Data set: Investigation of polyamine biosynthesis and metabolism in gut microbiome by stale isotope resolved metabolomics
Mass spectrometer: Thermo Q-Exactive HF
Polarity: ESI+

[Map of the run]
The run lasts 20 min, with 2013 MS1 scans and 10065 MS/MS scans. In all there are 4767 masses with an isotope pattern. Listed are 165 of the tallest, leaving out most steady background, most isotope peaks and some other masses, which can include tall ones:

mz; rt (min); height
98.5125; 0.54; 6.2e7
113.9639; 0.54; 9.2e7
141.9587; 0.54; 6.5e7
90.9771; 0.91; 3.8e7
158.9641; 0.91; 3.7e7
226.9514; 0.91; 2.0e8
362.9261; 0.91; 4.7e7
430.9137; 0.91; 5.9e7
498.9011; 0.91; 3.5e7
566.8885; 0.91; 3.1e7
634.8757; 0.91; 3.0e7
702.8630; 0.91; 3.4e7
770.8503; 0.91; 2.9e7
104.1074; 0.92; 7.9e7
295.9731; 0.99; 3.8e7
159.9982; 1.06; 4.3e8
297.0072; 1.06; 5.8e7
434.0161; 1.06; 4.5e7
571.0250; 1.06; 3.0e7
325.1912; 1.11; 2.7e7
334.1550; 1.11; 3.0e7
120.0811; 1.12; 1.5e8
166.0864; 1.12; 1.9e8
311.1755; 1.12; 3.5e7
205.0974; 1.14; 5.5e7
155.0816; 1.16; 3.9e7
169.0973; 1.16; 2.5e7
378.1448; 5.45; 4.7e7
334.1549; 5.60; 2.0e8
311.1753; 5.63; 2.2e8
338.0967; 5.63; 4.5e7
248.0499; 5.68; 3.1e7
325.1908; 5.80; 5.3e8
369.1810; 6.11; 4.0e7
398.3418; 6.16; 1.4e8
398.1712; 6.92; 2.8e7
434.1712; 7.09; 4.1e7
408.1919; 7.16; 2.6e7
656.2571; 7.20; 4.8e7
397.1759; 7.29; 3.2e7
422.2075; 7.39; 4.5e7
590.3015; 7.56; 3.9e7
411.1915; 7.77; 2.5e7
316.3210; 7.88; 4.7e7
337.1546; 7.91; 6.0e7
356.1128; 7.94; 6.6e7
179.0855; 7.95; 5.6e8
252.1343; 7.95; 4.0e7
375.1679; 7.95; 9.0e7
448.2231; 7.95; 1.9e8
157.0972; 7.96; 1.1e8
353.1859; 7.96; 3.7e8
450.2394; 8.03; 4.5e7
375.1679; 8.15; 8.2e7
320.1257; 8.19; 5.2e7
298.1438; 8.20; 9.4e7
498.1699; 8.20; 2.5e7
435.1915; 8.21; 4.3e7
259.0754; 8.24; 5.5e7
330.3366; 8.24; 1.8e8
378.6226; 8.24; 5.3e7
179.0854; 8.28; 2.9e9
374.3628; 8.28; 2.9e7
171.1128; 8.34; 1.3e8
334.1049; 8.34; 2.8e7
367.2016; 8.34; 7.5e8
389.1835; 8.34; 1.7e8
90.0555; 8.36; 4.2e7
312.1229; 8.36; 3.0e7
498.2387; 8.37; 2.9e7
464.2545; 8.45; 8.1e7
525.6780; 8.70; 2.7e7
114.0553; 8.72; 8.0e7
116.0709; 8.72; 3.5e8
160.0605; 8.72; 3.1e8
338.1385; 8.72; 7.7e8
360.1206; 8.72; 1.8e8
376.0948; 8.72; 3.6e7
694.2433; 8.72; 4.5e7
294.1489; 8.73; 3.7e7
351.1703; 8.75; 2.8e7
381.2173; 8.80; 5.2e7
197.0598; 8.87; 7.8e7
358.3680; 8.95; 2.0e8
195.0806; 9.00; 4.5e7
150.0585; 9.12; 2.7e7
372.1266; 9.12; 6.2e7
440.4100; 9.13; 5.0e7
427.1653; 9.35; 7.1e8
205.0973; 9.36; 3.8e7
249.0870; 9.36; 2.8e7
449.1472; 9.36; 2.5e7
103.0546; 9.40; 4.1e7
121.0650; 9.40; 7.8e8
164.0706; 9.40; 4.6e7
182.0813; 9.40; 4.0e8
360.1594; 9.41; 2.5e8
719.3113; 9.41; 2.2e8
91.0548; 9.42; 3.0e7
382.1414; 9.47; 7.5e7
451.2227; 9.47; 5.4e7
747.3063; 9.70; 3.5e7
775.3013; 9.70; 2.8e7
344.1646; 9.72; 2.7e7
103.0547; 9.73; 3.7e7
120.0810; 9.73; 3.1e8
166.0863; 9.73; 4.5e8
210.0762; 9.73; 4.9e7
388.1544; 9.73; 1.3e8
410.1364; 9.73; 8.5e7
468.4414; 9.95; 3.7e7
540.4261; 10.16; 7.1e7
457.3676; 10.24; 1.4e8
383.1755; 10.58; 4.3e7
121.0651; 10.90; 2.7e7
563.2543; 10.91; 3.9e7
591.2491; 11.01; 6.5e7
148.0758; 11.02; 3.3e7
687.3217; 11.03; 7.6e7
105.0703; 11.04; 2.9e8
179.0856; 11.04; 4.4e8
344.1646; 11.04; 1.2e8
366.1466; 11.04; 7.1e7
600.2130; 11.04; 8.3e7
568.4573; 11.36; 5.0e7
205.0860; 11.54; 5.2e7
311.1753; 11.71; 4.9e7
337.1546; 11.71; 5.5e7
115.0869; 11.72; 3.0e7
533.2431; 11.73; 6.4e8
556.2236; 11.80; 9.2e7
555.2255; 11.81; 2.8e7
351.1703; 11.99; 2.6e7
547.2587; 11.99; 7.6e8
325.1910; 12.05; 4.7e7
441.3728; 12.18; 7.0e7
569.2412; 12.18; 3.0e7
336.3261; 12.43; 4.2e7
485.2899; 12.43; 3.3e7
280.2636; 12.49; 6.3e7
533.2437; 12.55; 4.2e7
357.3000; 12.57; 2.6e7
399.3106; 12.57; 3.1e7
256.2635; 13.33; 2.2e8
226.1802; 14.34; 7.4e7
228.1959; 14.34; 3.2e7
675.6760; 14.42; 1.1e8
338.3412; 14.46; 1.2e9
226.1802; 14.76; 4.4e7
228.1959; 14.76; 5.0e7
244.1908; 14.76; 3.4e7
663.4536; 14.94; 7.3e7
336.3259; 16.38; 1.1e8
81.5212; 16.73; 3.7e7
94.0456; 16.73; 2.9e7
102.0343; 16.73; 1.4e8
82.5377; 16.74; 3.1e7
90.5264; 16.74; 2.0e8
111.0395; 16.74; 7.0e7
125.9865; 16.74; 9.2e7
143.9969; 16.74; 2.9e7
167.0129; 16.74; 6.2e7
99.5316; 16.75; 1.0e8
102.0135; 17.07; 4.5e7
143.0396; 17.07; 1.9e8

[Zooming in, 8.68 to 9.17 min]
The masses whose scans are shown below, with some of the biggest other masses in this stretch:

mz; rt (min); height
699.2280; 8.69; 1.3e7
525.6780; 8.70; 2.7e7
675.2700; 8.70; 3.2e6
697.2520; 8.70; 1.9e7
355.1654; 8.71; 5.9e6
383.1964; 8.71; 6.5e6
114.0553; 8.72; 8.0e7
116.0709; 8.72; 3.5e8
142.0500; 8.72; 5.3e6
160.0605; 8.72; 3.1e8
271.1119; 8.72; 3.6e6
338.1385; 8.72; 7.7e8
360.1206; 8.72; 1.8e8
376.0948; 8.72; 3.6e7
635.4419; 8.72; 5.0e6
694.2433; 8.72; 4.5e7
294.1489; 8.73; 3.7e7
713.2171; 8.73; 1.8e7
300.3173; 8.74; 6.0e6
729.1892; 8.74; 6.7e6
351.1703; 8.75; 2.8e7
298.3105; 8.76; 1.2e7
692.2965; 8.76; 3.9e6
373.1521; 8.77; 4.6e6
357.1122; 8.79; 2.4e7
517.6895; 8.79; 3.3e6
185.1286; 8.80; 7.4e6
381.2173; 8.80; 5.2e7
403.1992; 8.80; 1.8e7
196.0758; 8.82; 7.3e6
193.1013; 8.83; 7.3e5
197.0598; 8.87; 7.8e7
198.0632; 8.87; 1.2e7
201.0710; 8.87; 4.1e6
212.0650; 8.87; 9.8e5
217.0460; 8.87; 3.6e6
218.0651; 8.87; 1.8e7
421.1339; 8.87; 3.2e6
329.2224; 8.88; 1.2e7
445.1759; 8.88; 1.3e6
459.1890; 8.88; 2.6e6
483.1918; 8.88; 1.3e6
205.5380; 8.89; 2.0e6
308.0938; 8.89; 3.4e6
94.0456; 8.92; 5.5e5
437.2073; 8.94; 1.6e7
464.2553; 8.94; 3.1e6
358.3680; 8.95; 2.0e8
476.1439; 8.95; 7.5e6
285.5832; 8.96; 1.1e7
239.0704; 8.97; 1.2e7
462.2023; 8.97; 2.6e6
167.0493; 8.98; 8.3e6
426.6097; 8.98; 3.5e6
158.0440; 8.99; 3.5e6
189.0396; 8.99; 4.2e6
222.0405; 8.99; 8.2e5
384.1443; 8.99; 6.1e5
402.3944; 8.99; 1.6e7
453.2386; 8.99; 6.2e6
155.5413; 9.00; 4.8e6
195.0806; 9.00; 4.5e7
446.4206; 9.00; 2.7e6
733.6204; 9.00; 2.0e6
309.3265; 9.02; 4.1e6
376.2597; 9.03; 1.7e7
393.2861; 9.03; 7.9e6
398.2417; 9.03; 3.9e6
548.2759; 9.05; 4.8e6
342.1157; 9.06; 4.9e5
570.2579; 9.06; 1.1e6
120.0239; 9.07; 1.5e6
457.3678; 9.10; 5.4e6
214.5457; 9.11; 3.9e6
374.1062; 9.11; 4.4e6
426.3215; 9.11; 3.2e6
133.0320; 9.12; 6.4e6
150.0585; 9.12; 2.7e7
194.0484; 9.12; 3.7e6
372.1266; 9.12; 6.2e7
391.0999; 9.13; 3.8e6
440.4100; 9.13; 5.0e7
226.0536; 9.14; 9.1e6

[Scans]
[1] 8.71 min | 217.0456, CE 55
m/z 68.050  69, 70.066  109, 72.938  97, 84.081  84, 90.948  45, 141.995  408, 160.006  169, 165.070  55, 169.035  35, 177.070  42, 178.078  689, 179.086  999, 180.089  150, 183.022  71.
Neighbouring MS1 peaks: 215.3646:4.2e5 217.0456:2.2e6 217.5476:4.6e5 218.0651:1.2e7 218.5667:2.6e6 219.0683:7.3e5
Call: No annotation.

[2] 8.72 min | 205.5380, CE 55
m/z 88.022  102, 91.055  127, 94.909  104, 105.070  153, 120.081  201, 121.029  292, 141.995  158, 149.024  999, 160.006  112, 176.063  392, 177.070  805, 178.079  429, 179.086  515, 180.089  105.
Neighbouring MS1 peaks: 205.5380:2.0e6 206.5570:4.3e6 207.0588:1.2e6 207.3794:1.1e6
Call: Not annotated.

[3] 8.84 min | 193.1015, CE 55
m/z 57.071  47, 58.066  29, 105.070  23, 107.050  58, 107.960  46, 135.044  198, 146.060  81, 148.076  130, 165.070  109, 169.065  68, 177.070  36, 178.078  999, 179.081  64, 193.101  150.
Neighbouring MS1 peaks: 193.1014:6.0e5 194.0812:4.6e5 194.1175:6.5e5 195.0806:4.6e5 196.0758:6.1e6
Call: The ion is C15H13+. (p = 0.96).
Candidates for C15H14O [M+H-H2O]+, with the chance of each:
- 0.09 10-methyl-9,10-dihydroanthracen-9-ol, CC1c2ccccc2C(O)c2ccccc21
- 0.07 p-Methoxystilbene, COc1ccc(C=Cc2ccccc2)cc1
- 0.84 other
Annotated peaks:
- 165.070: C13H9+ (loss of C2H4)
- 178.078: C14H10+•
- 193.101: C15H13+ (precursor)

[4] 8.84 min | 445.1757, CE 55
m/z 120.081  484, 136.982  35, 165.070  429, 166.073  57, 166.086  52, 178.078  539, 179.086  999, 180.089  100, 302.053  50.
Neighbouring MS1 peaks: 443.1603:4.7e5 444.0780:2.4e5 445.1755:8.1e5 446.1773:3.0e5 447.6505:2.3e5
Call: Ion C26H25N2O5+, likely [M+H]+ of C26H24N2O5; structure open. (p = 0.99). Class: Carboxylic acids and derivatives.
Candidates for C26H24N2O5 [M+H]+, with the chance of each:
- 0.44 O=C(CNC(=O)OCC1c2ccccc2-c2ccccc21)NC(Cc1ccccc1)C(=O)O
- 0.05 O=C(O)CNC(=O)C(Cc1ccccc1)NC(=O)OCC1c2ccccc2-c2ccccc21
- 0.51 other
Annotated peaks:
- 120.081: C8H10N+
- 165.070: C13H9+
- 166.086: C9H12NO2+
- 178.078: C14H10+•
- 179.086: C14H11+

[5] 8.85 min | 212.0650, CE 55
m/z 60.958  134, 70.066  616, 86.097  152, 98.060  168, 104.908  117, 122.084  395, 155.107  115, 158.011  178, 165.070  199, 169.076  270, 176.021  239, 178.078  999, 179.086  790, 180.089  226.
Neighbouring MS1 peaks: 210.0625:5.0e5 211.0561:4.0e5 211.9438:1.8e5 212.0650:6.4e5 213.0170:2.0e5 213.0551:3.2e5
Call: Neutral losses: H2S to 178.078.

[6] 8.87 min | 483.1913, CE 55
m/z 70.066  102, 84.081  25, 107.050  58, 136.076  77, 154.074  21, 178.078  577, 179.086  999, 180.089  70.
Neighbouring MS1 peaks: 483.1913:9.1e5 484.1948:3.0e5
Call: Ion formula probably C29H27N2O5+. (p = 0.85).
Annotated peaks:
- 70.066: C4H8N+
- 107.050: C7H7O+
- 136.076: C8H10NO+
- 178.078: C14H10+•
- 179.086: C14H11+

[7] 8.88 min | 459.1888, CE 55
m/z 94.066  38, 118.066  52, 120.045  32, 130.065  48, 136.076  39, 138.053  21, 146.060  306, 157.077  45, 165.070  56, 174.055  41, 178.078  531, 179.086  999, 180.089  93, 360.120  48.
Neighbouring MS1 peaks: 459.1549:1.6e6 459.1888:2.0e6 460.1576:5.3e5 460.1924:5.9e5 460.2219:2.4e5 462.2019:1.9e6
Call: Ion C25H28N2NaO5+, likely [M+Na]+ of C25H28N2O5; structure open. This ion alone may not settle the call. (p = 0.91).
Annotated peaks:
- 118.066: C8H8N+
- 130.065: C9H8N+
- 146.060: C9H8NO+
- 157.077: C10H9N2+
- 165.070: C13H9+
- 174.055: C10H8NO2+
- 178.078: C14H10+•
- 179.086: C14H11+

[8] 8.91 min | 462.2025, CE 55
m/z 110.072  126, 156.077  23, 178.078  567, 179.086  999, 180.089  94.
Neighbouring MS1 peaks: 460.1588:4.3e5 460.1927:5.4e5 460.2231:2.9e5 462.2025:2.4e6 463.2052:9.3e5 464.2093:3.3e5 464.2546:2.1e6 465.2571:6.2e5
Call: The ion is C26H28N3O5+. This ion alone may not settle the call. (p = 0.97).
Annotated peaks:
- 110.072: C5H8N3+
- 178.078: C14H10+•
- 179.086: C14H11+

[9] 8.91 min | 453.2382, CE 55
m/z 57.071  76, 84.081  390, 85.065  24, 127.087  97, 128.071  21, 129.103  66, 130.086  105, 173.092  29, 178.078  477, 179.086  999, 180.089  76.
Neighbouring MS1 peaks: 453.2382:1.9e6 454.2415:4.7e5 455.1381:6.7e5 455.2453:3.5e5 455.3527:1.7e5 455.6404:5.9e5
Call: [M+H]+ of C26H32N2O5; a weak lead is CC(C)(C)C(=O)NCCCCC(NC(=O)OCC1c2ccccc2-c2ccccc21)C(=O)O or something close to it. (p = 0.50). Class: Fluorenes.
Annotated peaks:
- 57.071: C4H9+
- 84.081: C5H10N+
- 127.087: C6H11N2O+
- 129.103: C6H13N2O+
- 130.086: C6H12NO2+
- 178.078: C14H10+•
- 179.086: C14H11+

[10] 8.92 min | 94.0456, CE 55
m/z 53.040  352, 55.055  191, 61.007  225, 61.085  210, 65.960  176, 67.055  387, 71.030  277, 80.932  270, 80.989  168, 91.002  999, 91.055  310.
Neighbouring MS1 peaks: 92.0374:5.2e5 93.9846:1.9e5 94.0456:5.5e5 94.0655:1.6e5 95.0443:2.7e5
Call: Unassigned.

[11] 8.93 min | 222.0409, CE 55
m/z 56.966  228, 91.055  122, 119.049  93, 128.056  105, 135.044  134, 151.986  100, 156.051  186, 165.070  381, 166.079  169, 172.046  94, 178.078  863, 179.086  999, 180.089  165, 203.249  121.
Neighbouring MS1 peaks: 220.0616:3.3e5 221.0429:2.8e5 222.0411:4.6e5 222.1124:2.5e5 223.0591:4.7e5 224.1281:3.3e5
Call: Low-mass fragments fit 91.055 C7H7+.

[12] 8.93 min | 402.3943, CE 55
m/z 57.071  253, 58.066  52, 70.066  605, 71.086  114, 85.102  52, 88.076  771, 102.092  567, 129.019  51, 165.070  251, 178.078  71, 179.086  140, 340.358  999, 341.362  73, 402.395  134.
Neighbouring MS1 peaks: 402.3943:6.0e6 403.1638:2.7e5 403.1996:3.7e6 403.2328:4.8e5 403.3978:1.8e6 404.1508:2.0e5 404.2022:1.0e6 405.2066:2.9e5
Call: The ion is C24H52NO3+. (p = 1.00). Class: Organonitrogen compounds.
Annotated peaks:
- 57.071: C4H9+
- 58.066: C3H8N+
- 70.066: C4H8N+
- 71.086: C5H11+
- 85.102: C6H13+
- 88.076: C4H10NO+
- 102.092: C5H12NO+
- 402.395: C24H52NO3+ (precursor)

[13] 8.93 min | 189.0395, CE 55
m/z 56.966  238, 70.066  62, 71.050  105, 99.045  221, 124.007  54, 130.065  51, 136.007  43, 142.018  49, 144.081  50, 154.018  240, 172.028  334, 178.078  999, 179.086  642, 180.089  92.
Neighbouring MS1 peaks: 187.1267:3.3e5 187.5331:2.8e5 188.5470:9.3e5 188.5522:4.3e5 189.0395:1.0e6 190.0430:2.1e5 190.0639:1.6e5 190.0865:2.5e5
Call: Low-mass fragments fit 99.045 C5H7O2+, 71.050 C4H7O+. The spectrum may be mixed.

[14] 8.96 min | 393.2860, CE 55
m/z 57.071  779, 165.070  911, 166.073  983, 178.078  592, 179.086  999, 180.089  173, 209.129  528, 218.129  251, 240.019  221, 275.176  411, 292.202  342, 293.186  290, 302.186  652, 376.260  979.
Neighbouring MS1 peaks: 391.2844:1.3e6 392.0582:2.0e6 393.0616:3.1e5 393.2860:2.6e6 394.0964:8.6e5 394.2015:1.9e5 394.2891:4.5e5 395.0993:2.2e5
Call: [M+NH4]+ of C21H33N3O3; best candidate, uncertain: CC(C)(C)C(=O)Nc1cc(NC(=O)C(C)(C)C)cc(NC(=O)C(C)(C)C)c1. This ion alone may not settle the call. (p = 0.58).
Annotated peaks:
- 57.071: C4H9+
- 165.070: C13H9+
- 166.073: C8H10N2O2+•
- 178.078: C14H10+•
- 179.086: C14H11+
- 209.129: C11H17N2O2+ (loss of C10H20N2O)
- 218.129: C12H16N3O+ (loss of C9H21NO2)
- 275.176: C16H23N2O2+ (loss of C5H14N2O)
- 292.202: C16H26N3O2+ (loss of C5H11NO)
- 293.186: C16H25N2O3+ (loss of C5H12N2)
- 376.260: C21H34N3O3+ (loss of NH3)

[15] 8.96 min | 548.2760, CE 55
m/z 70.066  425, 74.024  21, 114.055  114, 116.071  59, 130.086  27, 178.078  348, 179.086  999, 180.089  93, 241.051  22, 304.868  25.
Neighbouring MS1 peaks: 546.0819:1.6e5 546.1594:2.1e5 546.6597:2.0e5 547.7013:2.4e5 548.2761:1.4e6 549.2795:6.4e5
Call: Ion formula probably C31H38N3O6+. (p = 0.79).
Annotated peaks:
- 70.066: C4H8N+
- 114.055: C5H8NO2+
- 116.071: C5H10NO2+
- 178.078: C14H10+•
- 179.086: C14H11+

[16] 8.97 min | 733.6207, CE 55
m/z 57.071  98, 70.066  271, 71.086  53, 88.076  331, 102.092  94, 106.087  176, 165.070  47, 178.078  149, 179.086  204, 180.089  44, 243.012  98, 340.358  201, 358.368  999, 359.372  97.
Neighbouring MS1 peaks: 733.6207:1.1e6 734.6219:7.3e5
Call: Low-mass fragments fit 106.087 C4H12NO2+, 102.092 C5H12NO+, 88.076 C4H10NO+, 70.066 C4H8N+.

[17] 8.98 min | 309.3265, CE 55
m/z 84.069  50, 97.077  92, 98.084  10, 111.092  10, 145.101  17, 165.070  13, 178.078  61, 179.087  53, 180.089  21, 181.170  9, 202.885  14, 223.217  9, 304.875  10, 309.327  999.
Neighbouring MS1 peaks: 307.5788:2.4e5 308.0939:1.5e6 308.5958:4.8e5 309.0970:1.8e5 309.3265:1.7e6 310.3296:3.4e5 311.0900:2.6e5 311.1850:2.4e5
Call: Ion C20H41N2+, likely [M+H]+ of C20H40N2; structure open.

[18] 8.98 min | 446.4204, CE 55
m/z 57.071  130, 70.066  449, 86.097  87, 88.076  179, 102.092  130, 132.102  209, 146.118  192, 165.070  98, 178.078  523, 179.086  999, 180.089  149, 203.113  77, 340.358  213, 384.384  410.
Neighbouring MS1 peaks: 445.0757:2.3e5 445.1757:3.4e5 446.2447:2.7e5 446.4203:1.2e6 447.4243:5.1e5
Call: Ion formula probably C26H56NO4+.

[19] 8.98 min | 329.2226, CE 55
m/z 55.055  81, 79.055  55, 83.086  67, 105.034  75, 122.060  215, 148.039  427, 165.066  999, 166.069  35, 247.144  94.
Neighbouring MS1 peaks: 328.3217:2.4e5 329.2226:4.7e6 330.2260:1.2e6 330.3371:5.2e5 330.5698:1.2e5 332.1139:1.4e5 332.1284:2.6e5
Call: Ion C20H29N2O2+, likely [M+H]+ of C20H28N2O2; structure open. (p = 0.98). Class: Benzene and substituted derivatives.
Candidates for C20H28N2O2 [M+H]+, with the chance of each:
- 0.09 4-N,4-N-dicyclohexylbenzene-1,4-dicarboxamide, NC(=O)c1ccc(C(=O)N(C2CCCCC2)C2CCCCC2)cc1
- 0.09 3-N,3-N-dicyclohexylbenzene-1,3-dicarboxamide, NC(=O)c1cccc(C(=O)N(C2CCCCC2)C2CCCCC2)c1
- 0.82 other
Annotated peaks:
- 55.055: C4H7+
- 79.055: C6H7+
- 83.086: C6H11+
- 105.034: C7H5O+
- 122.060: C7H8NO+
- 148.039: C8H6NO2+ (loss of C12H23N)
- 165.066: C8H9N2O2+ (loss of C12H20)
- 247.144: C14H19N2O2+ (loss of C6H10)

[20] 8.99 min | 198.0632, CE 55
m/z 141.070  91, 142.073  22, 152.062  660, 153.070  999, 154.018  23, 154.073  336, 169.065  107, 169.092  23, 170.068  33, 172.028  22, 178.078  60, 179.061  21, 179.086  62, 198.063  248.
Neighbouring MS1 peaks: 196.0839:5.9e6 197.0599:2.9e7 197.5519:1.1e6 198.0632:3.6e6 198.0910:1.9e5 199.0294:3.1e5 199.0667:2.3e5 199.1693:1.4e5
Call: [M+H]+ of C13H8O2; best candidate, uncertain: 6H-benzo[c]chromen-6-one, O=c1oc2ccccc2c2ccccc12. The selected precursor is its M+1 isotope peak. (p = 0.53)

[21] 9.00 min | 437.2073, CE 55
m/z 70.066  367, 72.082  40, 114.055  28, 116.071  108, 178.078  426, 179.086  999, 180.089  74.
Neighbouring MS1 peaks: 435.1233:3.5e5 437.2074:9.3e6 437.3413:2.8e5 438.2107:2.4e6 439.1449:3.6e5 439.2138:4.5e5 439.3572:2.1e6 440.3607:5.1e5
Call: Ion C25H29N2O5+, likely [M+H]+ of C25H28N2O5; structure open. (p = 0.98).
Candidates for C25H28N2O5 [M+H]+, with the chance of each:
- 0.33 CC(C)C(NC(=O)OCC1c2ccccc2-c2ccccc21)C(=O)N1CCCC1C(=O)O
- 0.09 CC(C)C(NC(=O)C1CCCN1C(=O)OCC1c2ccccc2-c2ccccc21)C(=O)O
- 0.58 other
Annotated peaks:
- 70.066: C4H8N+
- 116.071: C5H10NO2+
- 178.078: C14H10+•
- 179.086: C14H11+

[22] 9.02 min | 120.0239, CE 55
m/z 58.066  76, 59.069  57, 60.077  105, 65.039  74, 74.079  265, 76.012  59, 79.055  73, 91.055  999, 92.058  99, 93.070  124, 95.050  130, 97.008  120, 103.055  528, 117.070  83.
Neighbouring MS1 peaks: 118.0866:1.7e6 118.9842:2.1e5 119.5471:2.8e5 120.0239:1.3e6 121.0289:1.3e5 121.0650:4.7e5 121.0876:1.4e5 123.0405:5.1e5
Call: Not annotated.

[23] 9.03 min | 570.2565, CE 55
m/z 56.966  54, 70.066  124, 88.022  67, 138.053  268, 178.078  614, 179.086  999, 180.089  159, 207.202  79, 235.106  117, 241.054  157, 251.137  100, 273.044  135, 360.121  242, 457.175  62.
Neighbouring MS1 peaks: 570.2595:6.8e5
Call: Ion formula probably C31H37N3NaO6+. This ion alone may not settle the call. (p = 0.62).
Annotated peaks:
- 70.066: C4H8N+
- 138.053: C5H9NNaO2+
- 178.078: C14H10+•
- 179.086: C14H11+
- 235.106: C10H16N2NaO3+
- 251.137: C11H20N2NaO3+
- 360.121: C17H18N3O6+
- 457.175: C25H26N2NaO5+ (loss of C6H11NO)

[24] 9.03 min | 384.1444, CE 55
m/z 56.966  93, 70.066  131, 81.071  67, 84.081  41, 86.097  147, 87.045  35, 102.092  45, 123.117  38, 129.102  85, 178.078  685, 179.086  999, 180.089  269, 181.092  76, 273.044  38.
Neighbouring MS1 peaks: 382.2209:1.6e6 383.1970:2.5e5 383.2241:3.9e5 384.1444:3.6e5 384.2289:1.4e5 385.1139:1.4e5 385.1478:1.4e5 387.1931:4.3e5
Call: Ion C21H22NO6+, likely [M+H]+ of C21H21NO6; structure open. (p = 0.71).
Candidates for C21H21NO6 [M+H]+, with the chance of each:
- 0.08 2-(9H-fluoren-9-ylmethoxycarbonylamino)hexanedioic acid, O=C(O)CCCC(NC(=O)OCC1c2ccccc2-c2ccccc21)C(=O)O
- 0.05 COC(=O)CCC(NC(=O)OCC1c2ccccc2-c2ccccc21)C(=O)O
- 0.04 Fmoc-N-Me-Glu-OH, CN(C(=O)OCC1c2ccccc2-c2ccccc21)C(CCC(=O)O)C(=O)O
- 0.83 other
Annotated peaks:
- 70.066: C4H8N+
- 81.071: C6H9+
- 84.081: C5H10N+
- 86.097: C5H12N+
- 102.092: C5H12NO+
- 178.078: C14H10+•
- 179.086: C14H11+

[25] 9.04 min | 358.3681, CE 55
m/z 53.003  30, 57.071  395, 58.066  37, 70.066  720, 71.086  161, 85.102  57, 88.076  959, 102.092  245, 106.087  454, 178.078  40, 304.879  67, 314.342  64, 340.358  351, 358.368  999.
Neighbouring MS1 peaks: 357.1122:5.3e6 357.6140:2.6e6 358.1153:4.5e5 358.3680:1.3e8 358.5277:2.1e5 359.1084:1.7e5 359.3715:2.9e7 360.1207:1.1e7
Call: The ion is C22H48NO2+. (p = 1.00).
Annotated peaks:
- 57.071: C4H9+
- 71.086: C5H11+
- 85.102: C6H13+
- 340.358: C22H46NO+ (loss of H2O)
- 358.368: C22H48NO2+ (precursor)

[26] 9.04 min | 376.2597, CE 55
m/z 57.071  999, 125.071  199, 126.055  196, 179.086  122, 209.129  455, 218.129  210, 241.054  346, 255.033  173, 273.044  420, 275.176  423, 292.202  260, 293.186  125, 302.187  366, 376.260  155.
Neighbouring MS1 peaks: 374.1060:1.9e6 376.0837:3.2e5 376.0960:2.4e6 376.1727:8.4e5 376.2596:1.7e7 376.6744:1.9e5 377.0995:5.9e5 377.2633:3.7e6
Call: Appears at about the same time as scan 14, and together they fit one molecule, C21H33N3O3, as [M+NH4]+ there and [M+H]+ here. [M+H]+ of C21H33N3O3, probably CC(C)(C)C(=O)Nc1cc(NC(=O)C(C)(C)C)cc(NC(=O)C(C)(C)C)c1. (p = 0.71). Class: Benzene and substituted derivatives.
Candidates for C21H33N3O3 [M+H]+, with the chance of each:
- 0.71 CC(C)(C)C(=O)Nc1cc(NC(=O)C(C)(C)C)cc(NC(=O)C(C)(C)C)c1
- 0.29 other
Annotated peaks:
- 57.071: C4H9+ from *C(C)(C)C
- 125.071: C6H9N2O+
- 126.055: C6H8NO2+
- 179.086: C14H11+
- 209.129: C11H17N2O2+ (loss of C10H17NO)
- 218.129: C12H16N3O+ (loss of C9H18O2)
- 275.176: C16H23N2O2+ from *c1cc(NC(=O)C(C)(C)C)cc(NC(=O)C(C)(C)C)c1
- 292.202: C16H26N3O2+ from *Nc1cc(NC(=O)C(C)(C)C)cc(NC(=O)C(C)(C)C)c1
- 293.186: C16H25N2O3+ (loss of C5H9N)
- 302.187: C17H24N3O2+ (loss of C4H10O)
- 376.260: C21H34N3O3+ (precursor)

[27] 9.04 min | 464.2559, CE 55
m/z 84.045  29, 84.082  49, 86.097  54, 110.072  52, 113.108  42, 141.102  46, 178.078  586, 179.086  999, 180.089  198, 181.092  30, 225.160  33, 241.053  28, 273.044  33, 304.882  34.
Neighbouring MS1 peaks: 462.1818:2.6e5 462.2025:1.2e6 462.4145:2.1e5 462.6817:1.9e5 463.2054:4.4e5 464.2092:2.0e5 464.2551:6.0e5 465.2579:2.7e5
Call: Ion formula probably C27H34N3O4+. (p = 0.51).
Annotated peaks:
- 84.082: C5H10N+
- 86.097: C5H12N+
- 110.072: C5H8N3+
- 113.108: C6H13N2+
- 141.102: C7H13N2O+
- 178.078: C14H10+•
- 179.086: C14H11+

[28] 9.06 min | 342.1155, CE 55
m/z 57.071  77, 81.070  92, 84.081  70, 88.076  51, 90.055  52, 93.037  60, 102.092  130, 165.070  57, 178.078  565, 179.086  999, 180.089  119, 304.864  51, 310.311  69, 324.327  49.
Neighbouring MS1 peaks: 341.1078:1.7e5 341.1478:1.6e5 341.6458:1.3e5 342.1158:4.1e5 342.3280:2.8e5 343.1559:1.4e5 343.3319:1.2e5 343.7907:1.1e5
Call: Ion formula probably C19H20NO3S+. (p = 0.81) Class: Fluorenes. The spectrum may be mixed.
Annotated peaks:
- 57.071: C4H9+
- 81.070: C6H9+
- 84.081: C5H10N+
- 88.076: C4H10NO+
- 90.055: C3H8NO2+
- 93.037: C3H9OS+
- 102.092: C5H12NO+
- 165.070: C13H9+ (loss of C6H11NO3S)
- 178.078: C14H10+•
- 179.086: C14H11+ (loss of C5H9NO3S)

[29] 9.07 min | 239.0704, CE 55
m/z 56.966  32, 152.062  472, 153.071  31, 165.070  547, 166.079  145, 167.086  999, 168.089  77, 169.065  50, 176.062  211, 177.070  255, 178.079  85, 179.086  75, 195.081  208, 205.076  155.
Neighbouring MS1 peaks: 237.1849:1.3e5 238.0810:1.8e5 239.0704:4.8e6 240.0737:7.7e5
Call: The ion is C15H11O3+. (p = 1.00).
Annotated peaks:
- 152.062: C12H8+•
- 165.070: C13H9+ (loss of C2H2O3)
- 166.079: C13H10+•
- 167.086: C13H11+ (loss of C2O3)
- 169.065: C12H9O+ (loss of C3H2O2)
- 176.062: C14H8+•
- 177.070: C14H9+ (loss of CH2O3)
- 195.081: C14H11O+ (loss of CO2)

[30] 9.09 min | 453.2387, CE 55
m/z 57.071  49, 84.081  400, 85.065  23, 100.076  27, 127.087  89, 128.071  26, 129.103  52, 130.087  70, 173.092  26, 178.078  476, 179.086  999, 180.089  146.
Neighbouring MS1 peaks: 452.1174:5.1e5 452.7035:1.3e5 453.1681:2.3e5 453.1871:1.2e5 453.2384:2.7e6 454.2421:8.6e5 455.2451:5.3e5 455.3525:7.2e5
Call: [M+H]+ of C26H32N2O5; a weak lead is CC(C)(C)C(=O)NCCCCC(NC(=O)OCC1c2ccccc2-c2ccccc21)C(=O)O or something close to it. (p = 0.50). Class: Fluorenes.
Annotated peaks:
- 57.071: C4H9+
- 84.081: C5H10N+
- 127.087: C6H11N2O+
- 129.103: C6H13N2O+
- 130.087: C6H12NO2+
- 178.078: C14H10+•
- 179.086: C14H11+

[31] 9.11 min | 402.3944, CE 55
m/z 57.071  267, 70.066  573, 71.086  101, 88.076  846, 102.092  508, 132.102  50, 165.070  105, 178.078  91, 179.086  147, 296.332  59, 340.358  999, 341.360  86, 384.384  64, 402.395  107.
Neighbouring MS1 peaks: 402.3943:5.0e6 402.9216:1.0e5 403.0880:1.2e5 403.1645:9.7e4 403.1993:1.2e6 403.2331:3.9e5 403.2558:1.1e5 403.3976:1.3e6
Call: The ion is C24H52NO3+. (p = 1.00). Class: Organonitrogen compounds.
Annotated peaks:
- 57.071: C4H9+
- 70.066: C4H8N+
- 71.086: C5H11+
- 88.076: C4H10NO+
- 102.092: C5H12NO+
- 132.102: C6H14NO2+
- 296.332: C20H42N+ (loss of C4H10O3)
- 402.395: C24H52NO3+ (precursor)

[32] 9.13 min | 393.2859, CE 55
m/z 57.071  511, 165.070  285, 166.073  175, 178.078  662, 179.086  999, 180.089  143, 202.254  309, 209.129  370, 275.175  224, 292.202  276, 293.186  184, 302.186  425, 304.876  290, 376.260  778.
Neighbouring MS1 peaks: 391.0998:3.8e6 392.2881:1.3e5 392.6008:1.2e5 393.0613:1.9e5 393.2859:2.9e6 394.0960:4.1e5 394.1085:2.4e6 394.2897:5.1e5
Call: Appears at about the same time as scan 26, and the two masses fit one molecule, C21H33N3O3, as [M+H]+ there and [M+NH4]+ here. [M+NH4]+ of C21H33N3O3; best candidate, uncertain: CC(C)(C)C(=O)Nc1cc(NC(=O)C(C)(C)C)cc(NC(=O)C(C)(C)C)c1. This ion alone may not settle the call. (p = 0.58).
Annotated peaks:
- 57.071: C4H9+
- 165.070: C13H9+
- 178.078: C14H10+•
- 179.086: C14H11+
- 209.129: C11H17N2O2+ (loss of C10H20N2O)
- 376.260: C21H34N3O3+ (loss of NH3)

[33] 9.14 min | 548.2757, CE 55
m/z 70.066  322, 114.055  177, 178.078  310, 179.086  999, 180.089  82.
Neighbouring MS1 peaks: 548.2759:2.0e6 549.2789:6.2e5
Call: Ion formula probably C31H38N3O6+. (p = 0.79).
Annotated peaks:
- 70.066: C4H8N+
- 114.055: C5H8NO2+
- 178.078: C14H10+•
- 179.086: C14H11+

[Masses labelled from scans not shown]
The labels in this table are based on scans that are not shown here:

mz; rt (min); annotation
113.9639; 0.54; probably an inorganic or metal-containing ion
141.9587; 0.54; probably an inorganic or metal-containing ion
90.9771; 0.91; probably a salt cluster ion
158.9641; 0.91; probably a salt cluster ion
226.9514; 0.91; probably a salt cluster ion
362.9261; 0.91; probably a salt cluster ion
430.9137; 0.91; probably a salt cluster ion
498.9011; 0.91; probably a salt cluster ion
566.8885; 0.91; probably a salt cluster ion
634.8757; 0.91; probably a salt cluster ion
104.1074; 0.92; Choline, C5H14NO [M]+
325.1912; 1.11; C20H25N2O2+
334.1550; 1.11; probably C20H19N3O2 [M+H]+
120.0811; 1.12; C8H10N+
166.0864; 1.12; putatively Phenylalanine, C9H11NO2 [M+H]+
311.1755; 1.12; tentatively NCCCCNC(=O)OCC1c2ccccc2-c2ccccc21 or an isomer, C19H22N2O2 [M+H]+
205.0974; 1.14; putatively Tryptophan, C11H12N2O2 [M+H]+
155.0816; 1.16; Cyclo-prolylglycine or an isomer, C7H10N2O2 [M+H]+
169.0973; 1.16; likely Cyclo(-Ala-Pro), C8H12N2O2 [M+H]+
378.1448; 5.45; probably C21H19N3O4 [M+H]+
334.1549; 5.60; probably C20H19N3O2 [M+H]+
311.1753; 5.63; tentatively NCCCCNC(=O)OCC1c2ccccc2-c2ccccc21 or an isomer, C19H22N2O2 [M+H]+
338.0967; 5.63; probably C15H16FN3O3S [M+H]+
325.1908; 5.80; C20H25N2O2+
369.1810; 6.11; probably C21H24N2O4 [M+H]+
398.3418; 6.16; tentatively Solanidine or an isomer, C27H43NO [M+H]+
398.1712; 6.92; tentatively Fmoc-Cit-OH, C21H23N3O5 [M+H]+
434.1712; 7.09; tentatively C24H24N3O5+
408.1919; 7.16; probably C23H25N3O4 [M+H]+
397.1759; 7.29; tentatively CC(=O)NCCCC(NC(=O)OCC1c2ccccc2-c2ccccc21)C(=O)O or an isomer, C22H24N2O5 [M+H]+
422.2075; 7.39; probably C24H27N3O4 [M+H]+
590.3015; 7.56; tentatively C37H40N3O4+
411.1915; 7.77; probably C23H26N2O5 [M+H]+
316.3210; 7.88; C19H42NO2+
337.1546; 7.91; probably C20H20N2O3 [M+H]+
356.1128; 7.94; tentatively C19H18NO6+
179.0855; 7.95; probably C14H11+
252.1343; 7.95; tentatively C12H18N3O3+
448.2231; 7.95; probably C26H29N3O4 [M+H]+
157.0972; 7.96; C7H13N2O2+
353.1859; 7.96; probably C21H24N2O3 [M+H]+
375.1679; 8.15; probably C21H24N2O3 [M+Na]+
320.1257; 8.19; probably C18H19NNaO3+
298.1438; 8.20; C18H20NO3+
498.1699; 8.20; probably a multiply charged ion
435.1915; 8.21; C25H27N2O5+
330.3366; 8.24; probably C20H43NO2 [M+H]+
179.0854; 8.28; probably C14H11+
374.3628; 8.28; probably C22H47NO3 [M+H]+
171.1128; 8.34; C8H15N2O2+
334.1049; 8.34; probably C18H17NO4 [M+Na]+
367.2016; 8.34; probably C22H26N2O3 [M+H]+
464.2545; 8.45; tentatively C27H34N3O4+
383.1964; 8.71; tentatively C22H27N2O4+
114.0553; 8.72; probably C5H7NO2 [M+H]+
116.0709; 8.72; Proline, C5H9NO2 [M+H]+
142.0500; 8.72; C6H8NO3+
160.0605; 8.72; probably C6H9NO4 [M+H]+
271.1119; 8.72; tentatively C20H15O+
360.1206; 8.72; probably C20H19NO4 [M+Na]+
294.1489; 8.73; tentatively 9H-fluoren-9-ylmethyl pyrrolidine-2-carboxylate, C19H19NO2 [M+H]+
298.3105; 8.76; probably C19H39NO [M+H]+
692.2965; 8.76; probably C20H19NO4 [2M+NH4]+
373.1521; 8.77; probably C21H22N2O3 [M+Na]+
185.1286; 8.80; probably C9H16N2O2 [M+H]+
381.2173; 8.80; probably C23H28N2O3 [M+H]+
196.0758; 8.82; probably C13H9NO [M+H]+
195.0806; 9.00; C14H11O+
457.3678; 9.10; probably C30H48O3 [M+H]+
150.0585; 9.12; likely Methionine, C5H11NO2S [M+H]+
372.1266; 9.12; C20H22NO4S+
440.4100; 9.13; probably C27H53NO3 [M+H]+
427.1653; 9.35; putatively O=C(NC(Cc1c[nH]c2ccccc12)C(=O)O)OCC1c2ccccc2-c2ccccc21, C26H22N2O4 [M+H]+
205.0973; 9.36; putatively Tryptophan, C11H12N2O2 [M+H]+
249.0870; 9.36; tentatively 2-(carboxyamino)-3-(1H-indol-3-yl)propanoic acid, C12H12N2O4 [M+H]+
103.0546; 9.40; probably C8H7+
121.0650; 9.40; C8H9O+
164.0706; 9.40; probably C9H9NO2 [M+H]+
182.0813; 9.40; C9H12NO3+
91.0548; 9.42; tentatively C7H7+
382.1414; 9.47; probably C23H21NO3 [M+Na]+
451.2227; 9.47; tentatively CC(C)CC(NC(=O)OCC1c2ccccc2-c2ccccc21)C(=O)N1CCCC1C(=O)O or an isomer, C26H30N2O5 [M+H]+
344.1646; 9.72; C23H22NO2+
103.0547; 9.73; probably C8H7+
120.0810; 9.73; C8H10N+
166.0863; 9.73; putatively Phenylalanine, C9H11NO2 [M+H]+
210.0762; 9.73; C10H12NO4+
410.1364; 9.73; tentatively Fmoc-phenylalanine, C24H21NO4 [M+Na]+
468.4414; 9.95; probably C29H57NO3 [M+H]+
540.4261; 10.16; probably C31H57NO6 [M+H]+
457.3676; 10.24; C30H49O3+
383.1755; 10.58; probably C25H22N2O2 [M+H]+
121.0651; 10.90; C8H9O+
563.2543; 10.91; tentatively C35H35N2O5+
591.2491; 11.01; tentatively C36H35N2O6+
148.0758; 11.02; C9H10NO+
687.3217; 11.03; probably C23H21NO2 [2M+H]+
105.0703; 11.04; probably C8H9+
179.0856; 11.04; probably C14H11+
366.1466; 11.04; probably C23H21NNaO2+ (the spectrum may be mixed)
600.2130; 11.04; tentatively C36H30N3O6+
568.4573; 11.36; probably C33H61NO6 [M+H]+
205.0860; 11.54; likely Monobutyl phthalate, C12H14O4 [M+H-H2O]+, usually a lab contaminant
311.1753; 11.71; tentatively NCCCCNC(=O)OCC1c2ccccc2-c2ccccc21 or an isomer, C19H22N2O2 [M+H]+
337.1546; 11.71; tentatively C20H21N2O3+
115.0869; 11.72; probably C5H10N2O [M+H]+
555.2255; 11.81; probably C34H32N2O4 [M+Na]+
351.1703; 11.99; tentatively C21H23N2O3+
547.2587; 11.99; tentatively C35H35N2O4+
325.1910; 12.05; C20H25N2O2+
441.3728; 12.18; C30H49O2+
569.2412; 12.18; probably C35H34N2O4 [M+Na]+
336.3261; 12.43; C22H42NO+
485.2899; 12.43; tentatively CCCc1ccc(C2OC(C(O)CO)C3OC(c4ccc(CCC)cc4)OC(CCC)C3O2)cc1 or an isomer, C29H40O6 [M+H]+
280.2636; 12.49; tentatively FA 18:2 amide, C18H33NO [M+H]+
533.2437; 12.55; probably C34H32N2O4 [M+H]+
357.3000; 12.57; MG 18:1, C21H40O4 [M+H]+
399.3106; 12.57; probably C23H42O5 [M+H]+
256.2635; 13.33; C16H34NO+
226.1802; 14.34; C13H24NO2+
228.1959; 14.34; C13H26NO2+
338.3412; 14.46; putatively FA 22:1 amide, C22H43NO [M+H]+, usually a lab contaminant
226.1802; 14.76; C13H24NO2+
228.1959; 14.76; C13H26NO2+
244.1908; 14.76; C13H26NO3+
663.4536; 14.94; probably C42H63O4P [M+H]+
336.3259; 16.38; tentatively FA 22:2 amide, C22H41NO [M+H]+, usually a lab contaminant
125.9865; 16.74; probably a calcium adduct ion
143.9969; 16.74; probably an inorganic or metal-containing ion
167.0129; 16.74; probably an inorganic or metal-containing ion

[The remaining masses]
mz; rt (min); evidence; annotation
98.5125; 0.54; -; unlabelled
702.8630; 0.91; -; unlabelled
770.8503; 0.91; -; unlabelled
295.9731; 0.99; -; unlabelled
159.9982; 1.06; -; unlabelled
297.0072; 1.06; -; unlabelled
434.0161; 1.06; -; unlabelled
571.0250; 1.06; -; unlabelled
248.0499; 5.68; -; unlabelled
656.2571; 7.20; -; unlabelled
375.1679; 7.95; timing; probably [M+Na]+ of the molecule that gives 353.1859 (C21H24N2O3)
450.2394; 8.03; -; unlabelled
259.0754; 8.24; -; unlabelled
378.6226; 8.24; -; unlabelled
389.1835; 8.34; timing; probably [M+Na]+ of the molecule that gives 367.2016 (C22H26N2O3)
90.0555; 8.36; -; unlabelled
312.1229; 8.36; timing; probably [M+H]+ of the molecule that gives 334.1049 (C18H17NO4)
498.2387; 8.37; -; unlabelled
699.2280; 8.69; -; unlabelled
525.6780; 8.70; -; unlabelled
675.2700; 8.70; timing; probably [2M+H]+ of the molecule that gives 692.2965 (C20H19NO4)
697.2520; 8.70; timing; probably [2M+Na]+ of the molecule that gives 692.2965 (C20H19NO4)
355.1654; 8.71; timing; probably [M+NH4]+ of the molecule that gives 360.1206 (C20H19NO4)
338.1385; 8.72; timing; probably [M+H]+ of the molecule that gives 360.1206 (C20H19NO4)
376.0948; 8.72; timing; probably [M+K]+ of the molecule that gives 360.1206 (C20H19NO4)
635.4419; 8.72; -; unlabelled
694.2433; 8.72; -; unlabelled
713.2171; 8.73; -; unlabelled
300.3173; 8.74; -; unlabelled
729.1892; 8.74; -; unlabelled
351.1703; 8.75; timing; probably [M+H]+ of the molecule that gives 373.1521 (C21H22N2O3)
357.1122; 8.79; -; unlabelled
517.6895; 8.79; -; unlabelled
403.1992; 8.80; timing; probably [M+Na]+ of the molecule that gives 381.2173 (C23H28N2O3)
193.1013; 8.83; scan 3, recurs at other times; C15H13+ (perhaps background, or a peak's tail)
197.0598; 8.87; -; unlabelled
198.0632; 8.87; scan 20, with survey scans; probably an isotope peak of 197.0598
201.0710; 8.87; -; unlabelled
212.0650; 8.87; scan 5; unlabelled
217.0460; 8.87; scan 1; unlabelled
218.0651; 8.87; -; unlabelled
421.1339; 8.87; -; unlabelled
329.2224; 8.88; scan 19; probably C20H28N2O2 [M+H]+
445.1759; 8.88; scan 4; probably C26H24N2O5 [M+H]+
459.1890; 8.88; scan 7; probably C25H28N2O5 [M+Na]+
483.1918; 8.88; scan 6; tentatively C29H27N2O5+
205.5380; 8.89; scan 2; unlabelled
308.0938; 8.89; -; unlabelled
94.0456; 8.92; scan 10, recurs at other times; unlabelled (perhaps background, or a peak's tail)
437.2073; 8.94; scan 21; probably C25H28N2O5 [M+H]+
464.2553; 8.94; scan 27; tentatively C27H34N3O4+
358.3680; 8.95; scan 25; C22H48NO2+
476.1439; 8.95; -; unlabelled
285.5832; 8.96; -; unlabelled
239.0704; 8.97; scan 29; C15H11O3+
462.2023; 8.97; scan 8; probably C26H28N3O5+
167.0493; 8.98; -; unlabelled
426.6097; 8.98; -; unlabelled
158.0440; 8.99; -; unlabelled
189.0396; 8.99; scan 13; unlabelled
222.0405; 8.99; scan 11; unlabelled
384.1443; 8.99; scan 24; probably C21H21NO6 [M+H]+
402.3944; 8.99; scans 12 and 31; C24H52NO3+
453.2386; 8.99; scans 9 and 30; tentatively CC(C)(C)C(=O)NCCCCC(NC(=O)OCC1c2ccccc2-c2ccccc21)C(=O)O or an isomer, C26H32N2O5 [M+H]+
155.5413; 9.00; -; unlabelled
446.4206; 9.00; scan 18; tentatively C26H56NO4+
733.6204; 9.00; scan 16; unlabelled
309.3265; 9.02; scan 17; probably C20H40N2 [M+H]+
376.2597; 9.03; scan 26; likely CC(C)(C)C(=O)Nc1cc(NC(=O)C(C)(C)C)cc(NC(=O)C(C)(C)C)c1, C21H33N3O3 [M+H]+, usually a lab contaminant
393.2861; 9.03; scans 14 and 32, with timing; probably [M+NH4]+ of the molecule that gives 376.2597 (C21H33N3O3), usually a lab contaminant
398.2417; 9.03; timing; probably [M+Na]+ of the molecule that gives 376.2597 (C21H33N3O3), usually a lab contaminant
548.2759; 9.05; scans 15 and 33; tentatively C31H38N3O6+
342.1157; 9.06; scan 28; tentatively C19H20NO3S+ (the spectrum may be mixed)
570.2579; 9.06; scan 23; tentatively C31H37N3NaO6+
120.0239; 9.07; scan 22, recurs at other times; unlabelled (perhaps background, or a peak's tail)
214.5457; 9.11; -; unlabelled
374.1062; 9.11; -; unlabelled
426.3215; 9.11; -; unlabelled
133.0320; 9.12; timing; probably [M+H-NH3]+ of the molecule that gives 150.0585 (likely Methionine)
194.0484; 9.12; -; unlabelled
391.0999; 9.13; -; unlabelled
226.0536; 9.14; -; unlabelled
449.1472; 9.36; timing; probably [M+Na]+ of the molecule that gives 427.1653 (C26H22N2O4)
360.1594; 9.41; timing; probably [M+H]+ of the molecule that gives 382.1414 (C23H21NO3)
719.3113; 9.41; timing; probably [2M+H]+ of the molecule that gives 382.1414 (C23H21NO3)
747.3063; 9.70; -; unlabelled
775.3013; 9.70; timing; probably [2M+H]+ of the molecule that gives 410.1364 (tentatively Fmoc-phenylalanine)
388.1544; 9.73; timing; probably [M+H]+ of the molecule that gives 410.1364 (tentatively Fmoc-phenylalanine)
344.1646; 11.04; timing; probably [M+H]+ of the molecule that gives 687.3217 (C23H21NO2)
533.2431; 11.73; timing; probably [M+H]+ of the molecule that gives 555.2255 (C34H32N2O4)
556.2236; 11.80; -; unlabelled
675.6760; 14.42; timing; probably [2M+H]+ of the molecule that gives 338.3412 (putatively FA 22:1 amide), usually a lab contaminant
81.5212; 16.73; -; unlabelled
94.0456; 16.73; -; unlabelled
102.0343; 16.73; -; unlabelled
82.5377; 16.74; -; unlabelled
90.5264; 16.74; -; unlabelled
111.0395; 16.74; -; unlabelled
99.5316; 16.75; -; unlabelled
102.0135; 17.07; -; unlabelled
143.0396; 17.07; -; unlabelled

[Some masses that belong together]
- At 7.96 min, 2 masses probably come from one molecule, C21H24N2O3: 353.1859 [M+H]+ and 375.1679 [M+Na]+.
- At 8.34 min, 2 masses probably come from one molecule, C22H26N2O3: 367.2016 [M+H]+ and 389.1835 [M+Na]+.
- At 8.34 min, 2 masses probably come from one molecule, C18H17NO4: 334.1049 [M+Na]+ and 312.1229 [M+H]+.
- At 8.72 min, 4 masses probably come from one molecule, C20H19NO4: 360.1206 [M+Na]+, 338.1385 [M+H]+, 355.1654 [M+NH4]+ and 376.0948 [M+K]+.
- At 8.76 min, 3 masses probably come from one molecule, C20H19NO4: 692.2965 [2M+NH4]+, 675.2700 [2M+H]+ and 697.2520 [2M+Na]+.
- At 8.77 min, 2 masses probably come from one molecule, C21H22N2O3: 373.1521 [M+Na]+ and 351.1703 [M+H]+.
- At 8.80 min, 2 masses probably come from one molecule, C23H28N2O3: 381.2173 [M+H]+ and 403.1992 [M+Na]+.
- At 9.03 min, 3 masses probably come from one molecule, likely CC(C)(C)C(=O)Nc1cc(NC(=O)C(C)(C)C)cc(NC(=O)C(C)(C)C)c1 (C21H33N3O3), usually a lab contaminant: 376.2597 [M+H]+, 398.2417 [M+Na]+ and 393.2861 [M+NH4]+.
- At 9.12 min, 2 masses probably come from one molecule, likely Methionine (C5H11NO2S): 150.0585 [M+H]+ and 133.0320 [M+H-NH3]+.
- At 9.35 min, 2 masses probably come from one molecule, putatively O=C(NC(Cc1c[nH]c2ccccc12)C(=O)O)OCC1c2ccccc2-c2ccccc21 (C26H22N2O4): 427.1653 [M+H]+ and 449.1472 [M+Na]+.
- At 9.47 min, 3 masses probably come from one molecule, C23H21NO3: 382.1414 [M+Na]+, 360.1594 [M+H]+ and 719.3113 [2M+H]+.
- At 9.73 min, 3 masses probably come from one molecule, tentatively Fmoc-phenylalanine (C24H21NO4): 410.1364 [M+Na]+, 388.1544 [M+H]+ and 775.3013 [2M+H]+.
- At 11.03 min, 2 masses probably come from one molecule, C23H21NO2: 687.3217 [2M+H]+ and 344.1646 [M+H]+.
- At 11.81 min, 2 masses probably come from one molecule, C34H32N2O4: 555.2255 [M+Na]+ and 533.2431 [M+H]+.
- At 14.46 min, 2 masses probably come from one molecule, putatively FA 22:1 amide (C22H43NO), usually a lab contaminant: 338.3412 [M+H]+ and 675.6760 [2M+H]+.